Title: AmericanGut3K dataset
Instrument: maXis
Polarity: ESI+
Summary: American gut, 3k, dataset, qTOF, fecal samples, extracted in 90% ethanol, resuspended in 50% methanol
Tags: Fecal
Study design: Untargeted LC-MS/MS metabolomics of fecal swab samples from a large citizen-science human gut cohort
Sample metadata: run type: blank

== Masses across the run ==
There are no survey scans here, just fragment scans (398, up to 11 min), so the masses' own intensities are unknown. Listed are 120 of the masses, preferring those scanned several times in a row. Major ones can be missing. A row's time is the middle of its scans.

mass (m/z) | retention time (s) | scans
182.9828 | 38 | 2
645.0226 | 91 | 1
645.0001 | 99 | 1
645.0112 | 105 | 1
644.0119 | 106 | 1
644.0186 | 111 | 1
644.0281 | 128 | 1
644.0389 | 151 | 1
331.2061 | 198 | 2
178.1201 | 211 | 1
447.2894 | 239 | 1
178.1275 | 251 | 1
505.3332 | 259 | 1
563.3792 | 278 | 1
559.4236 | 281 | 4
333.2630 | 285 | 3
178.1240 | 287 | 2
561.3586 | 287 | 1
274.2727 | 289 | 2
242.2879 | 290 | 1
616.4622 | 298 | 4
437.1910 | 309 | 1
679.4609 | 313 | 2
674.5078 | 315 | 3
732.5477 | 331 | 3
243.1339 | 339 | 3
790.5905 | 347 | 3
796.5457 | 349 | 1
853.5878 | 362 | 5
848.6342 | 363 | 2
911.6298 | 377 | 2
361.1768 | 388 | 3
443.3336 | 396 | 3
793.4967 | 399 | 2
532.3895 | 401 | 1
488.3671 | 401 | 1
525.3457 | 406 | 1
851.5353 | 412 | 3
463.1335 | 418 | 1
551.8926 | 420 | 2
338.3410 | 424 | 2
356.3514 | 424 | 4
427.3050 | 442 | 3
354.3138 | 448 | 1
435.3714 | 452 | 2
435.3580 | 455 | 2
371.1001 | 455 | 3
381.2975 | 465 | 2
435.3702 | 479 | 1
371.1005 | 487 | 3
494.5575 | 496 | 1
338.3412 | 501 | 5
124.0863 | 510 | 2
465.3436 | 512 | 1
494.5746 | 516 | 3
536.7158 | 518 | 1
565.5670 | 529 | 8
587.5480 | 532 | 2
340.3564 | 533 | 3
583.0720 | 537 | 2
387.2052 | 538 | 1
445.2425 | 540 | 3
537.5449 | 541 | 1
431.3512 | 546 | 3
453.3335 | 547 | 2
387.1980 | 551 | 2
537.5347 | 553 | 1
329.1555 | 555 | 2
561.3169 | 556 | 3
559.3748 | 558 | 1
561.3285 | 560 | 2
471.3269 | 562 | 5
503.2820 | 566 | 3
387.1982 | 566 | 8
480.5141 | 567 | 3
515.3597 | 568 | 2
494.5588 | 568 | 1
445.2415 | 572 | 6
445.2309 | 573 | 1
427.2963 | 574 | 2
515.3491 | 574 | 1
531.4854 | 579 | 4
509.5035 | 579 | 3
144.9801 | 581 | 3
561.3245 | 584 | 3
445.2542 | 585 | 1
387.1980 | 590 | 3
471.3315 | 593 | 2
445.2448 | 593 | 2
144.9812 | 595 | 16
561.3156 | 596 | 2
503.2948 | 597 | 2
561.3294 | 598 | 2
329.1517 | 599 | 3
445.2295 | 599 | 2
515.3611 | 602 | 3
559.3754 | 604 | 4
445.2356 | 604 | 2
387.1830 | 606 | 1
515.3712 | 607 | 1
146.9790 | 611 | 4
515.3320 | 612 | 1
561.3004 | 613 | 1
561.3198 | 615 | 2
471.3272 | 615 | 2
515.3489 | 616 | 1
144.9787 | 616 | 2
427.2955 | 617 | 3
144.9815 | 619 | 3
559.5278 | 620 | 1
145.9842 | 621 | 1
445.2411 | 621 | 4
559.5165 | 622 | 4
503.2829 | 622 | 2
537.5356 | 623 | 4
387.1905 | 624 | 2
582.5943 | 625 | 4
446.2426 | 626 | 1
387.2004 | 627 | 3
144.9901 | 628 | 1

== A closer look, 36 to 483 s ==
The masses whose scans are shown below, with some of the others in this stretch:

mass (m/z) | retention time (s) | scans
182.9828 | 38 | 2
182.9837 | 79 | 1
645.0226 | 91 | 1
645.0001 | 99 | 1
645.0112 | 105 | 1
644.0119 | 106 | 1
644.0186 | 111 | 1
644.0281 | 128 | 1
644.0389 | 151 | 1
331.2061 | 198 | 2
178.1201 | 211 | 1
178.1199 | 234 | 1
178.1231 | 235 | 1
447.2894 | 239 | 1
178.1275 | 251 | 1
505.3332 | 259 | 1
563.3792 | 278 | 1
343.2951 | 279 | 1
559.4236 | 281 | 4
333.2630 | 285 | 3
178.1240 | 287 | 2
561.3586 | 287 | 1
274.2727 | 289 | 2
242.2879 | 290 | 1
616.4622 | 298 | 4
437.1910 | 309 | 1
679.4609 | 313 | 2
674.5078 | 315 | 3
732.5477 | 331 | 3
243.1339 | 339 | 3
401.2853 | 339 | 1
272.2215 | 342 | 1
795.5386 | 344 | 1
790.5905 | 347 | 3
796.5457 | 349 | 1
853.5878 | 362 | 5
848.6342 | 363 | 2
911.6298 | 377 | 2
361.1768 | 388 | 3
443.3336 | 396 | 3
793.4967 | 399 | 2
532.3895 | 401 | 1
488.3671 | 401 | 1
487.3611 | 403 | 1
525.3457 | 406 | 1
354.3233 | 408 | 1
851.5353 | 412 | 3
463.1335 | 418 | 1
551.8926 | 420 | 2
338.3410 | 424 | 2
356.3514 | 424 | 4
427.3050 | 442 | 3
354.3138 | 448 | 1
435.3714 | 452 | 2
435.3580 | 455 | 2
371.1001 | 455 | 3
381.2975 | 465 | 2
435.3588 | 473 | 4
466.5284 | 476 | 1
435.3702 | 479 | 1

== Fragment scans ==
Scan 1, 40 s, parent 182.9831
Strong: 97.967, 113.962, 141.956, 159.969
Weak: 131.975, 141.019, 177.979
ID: Reads as inorganic or metal-containing ion.

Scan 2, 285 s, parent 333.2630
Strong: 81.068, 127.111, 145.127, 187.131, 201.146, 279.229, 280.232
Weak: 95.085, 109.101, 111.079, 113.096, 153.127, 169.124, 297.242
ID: Best ion formula, uncertain: C18H37O5+. A better scan would help confirm this.

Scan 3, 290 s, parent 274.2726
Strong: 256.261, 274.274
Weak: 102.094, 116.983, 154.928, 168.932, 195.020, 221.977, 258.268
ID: Best ion formula, uncertain: C16H36NO2+. A better scan would help confirm this.

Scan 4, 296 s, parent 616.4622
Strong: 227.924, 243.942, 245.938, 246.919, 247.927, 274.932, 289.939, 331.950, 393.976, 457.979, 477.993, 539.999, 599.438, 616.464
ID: Best ion formula, uncertain: C30H66NO11+. A better scan would help confirm this. Much of the strong signal is not assigned to this ion.

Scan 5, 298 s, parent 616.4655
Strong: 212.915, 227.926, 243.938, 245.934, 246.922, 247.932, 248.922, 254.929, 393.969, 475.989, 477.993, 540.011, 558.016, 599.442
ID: Best ion formula, uncertain: C30H66NO11+. A better scan would help confirm this. Much of the strong signal is not assigned to this ion.

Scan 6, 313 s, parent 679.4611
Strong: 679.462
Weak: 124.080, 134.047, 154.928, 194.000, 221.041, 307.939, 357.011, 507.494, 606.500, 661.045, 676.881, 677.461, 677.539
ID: Best ion formula, uncertain: C33H68NaO12+. Another ion of the same compound would help confirm this.

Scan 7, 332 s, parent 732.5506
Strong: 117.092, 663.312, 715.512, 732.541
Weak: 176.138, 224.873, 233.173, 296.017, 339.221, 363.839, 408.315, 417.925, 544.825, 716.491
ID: Best ion formula, uncertain: C36H78NO13+. A better scan would help confirm this.

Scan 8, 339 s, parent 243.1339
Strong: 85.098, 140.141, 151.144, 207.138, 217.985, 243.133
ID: Best ion formula, uncertain: C14H20NaO2+. A better scan would help confirm this.

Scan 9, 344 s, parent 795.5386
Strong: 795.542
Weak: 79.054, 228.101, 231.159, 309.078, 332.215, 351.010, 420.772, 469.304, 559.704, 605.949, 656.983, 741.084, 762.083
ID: Best ion formula, uncertain: C39H80NaO14+. Another ion of the same compound would help confirm this.

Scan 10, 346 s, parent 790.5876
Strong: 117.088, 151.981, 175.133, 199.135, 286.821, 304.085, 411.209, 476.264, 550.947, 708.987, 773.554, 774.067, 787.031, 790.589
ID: Best ion formula, uncertain: C39H84NO14+. A better scan would help confirm this.

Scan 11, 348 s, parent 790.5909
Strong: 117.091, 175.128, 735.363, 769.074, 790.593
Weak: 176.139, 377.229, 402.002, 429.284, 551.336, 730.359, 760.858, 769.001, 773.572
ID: Best ion formula, uncertain: C39H84NO14+. A better scan would help confirm this.

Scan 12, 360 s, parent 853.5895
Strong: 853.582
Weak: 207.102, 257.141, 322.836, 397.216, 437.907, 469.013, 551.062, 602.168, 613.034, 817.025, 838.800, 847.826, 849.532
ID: Best ion formula, uncertain: C42H86NaO15+. Another ion of the same compound would help confirm this.

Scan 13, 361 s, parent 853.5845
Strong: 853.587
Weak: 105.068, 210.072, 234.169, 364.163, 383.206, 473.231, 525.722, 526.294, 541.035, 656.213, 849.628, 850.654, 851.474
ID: Best ion formula, uncertain: C42H86NaO15+. Another ion of the same compound would help confirm this.

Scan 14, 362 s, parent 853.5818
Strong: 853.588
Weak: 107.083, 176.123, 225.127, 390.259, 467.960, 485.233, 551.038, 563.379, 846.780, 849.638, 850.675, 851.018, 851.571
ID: Best ion formula, uncertain: C42H86NaO15+. Another ion of the same compound would help confirm this.

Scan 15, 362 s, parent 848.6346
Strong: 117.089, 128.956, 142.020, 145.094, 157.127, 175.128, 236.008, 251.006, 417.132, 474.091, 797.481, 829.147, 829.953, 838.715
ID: Best ion formula, uncertain: C42H90NO15+. A better scan would help confirm this. Much of the strong signal is not assigned to this ion.

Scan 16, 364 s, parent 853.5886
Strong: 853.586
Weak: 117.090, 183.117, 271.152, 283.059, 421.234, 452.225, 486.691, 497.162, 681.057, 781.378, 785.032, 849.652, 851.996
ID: Best ion formula, uncertain: C42H86NaO15+. Another ion of the same compound would help confirm this.

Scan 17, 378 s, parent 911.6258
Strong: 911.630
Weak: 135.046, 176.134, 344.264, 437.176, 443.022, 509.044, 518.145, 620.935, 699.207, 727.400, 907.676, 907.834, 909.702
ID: Ion formula C45H92NaO16+; adduct and structure open. Another ion of the same compound would help confirm this.

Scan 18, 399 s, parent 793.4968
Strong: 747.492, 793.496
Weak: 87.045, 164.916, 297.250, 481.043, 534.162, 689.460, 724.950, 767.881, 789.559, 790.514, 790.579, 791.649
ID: Best ion formula, uncertain: C38H74NaO15+. Another ion of the same compound would help confirm this.

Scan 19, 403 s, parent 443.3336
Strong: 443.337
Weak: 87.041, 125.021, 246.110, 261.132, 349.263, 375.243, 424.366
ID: Best ion formula, uncertain: C23H48NaO6+. Another ion of the same compound would help confirm this.

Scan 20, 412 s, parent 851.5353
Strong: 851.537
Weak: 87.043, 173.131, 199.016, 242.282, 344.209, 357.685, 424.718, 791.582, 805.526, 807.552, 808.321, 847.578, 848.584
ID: Mass differences fit CH2O2 to 805.526. Fragments with one fitting formula: 87.043 C4H7O2+. No formula scored well. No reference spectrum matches.

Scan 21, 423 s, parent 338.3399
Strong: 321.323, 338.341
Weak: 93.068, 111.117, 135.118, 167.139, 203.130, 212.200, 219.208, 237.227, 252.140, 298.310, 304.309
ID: Best ion formula, uncertain: C22H44NO+. A better scan would help confirm this.

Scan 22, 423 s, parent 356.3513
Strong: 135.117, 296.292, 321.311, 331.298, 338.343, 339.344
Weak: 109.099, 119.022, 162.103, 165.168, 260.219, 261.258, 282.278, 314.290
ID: Ion formula C22H46NO2+; adduct and structure open.

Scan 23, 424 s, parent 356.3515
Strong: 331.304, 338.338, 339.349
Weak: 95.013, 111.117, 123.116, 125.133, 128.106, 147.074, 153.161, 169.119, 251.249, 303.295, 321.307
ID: Ion formula C22H46NO2+; adduct and structure open.

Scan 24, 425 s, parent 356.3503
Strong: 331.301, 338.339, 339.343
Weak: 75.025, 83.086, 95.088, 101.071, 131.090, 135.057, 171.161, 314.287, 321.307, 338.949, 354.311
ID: C22H46NO2+; most likely C22H45NO2 as [M+H]+. No structure assigned.
Annotated peaks: 338.339: C22H44NO+; 83.086: C6H11+

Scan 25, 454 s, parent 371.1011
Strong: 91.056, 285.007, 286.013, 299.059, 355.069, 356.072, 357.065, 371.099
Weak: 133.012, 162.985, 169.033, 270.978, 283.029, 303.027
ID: Reads as siloxane background ion.

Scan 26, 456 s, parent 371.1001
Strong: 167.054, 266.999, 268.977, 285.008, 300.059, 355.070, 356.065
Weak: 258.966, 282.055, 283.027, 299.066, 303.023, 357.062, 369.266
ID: Reads as siloxane background ion.

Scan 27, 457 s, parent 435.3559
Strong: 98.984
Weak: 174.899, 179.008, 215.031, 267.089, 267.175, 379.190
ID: Best ion formula, uncertain: C24H48N2NaO3+. A better scan would help confirm this.
Candidates for C24H48N2O3 [M+Na]+, with the chance of each: 2-amino-6-(octadecanoylamino)hexanoic acid, CCCCCCCCCCCCCCCCCC(=O)NCCCCC(N)C(=O)O (0.33); something else (0.67)

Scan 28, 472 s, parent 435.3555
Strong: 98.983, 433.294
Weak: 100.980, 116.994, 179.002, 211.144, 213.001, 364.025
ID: Tentatively 2-amino-6-(octadecanoylamino)hexanoic acid, CCCCCCCCCCCCCCCCCC(=O)NCCCCC(N)C(=O)O or a related isomer (C24H48N2O3, [M+Na]+). A better scan would help confirm this.

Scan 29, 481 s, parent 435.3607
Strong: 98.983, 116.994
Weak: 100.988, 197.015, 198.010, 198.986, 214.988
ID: Ion formula C24H52O4P+; adduct and structure open. A better scan would help confirm this. Much of the strong signal is not assigned to this ion.

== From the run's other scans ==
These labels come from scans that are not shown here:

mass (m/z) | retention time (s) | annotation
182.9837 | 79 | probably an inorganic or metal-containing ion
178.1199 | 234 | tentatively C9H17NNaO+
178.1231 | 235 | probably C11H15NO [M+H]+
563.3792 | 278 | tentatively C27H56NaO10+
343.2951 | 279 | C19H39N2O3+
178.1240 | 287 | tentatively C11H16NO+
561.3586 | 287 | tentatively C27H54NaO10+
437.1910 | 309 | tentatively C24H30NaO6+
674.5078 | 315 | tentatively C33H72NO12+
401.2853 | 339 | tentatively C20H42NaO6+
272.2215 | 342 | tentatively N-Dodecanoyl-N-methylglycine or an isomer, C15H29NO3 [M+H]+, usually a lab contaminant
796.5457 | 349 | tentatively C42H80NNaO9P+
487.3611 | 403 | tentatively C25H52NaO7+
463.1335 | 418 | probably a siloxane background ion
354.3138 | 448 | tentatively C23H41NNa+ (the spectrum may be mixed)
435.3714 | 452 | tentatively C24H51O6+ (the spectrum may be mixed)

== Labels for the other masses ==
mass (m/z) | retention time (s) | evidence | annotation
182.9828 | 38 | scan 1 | probably an inorganic or metal-containing ion
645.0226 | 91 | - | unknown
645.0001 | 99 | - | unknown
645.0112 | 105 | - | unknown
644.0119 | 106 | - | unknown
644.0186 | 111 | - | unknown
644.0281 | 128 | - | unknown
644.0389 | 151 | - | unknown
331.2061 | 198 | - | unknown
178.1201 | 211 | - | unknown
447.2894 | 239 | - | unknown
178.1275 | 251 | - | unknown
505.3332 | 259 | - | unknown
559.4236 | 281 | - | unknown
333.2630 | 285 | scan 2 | tentatively C18H37O5+
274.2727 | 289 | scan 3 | tentatively C16H36NO2+
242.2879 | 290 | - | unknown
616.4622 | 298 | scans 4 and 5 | tentatively C30H66NO11+ (the spectrum may be mixed)
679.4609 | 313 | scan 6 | tentatively C33H68NaO12+
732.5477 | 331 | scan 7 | tentatively C36H78NO13+
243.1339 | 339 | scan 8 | tentatively C14H20NaO2+
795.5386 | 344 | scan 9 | tentatively C39H80NaO14+
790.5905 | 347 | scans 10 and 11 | tentatively C39H84NO14+
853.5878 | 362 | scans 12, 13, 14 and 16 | tentatively C42H86NaO15+
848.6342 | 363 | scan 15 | tentatively C42H90NO15+ (the spectrum may be mixed)
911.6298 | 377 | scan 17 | probably C45H92NaO16+
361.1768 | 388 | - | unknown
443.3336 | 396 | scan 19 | tentatively C23H48NaO6+
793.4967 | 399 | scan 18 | tentatively C38H74NaO15+
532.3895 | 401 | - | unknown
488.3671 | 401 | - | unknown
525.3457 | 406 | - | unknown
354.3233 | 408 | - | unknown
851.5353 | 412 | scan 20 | unknown
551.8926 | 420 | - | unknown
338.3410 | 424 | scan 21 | tentatively C22H44NO+
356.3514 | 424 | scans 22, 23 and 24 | probably C22H45NO2 [M+H]+
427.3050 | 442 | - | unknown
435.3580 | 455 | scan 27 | tentatively C24H48N2NaO3+
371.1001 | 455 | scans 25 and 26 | probably a siloxane background ion
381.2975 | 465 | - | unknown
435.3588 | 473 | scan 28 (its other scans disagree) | tentatively 2-amino-6-(octadecanoylamino)hexanoic acid or an isomer, C24H48N2O3 [M+Na]+
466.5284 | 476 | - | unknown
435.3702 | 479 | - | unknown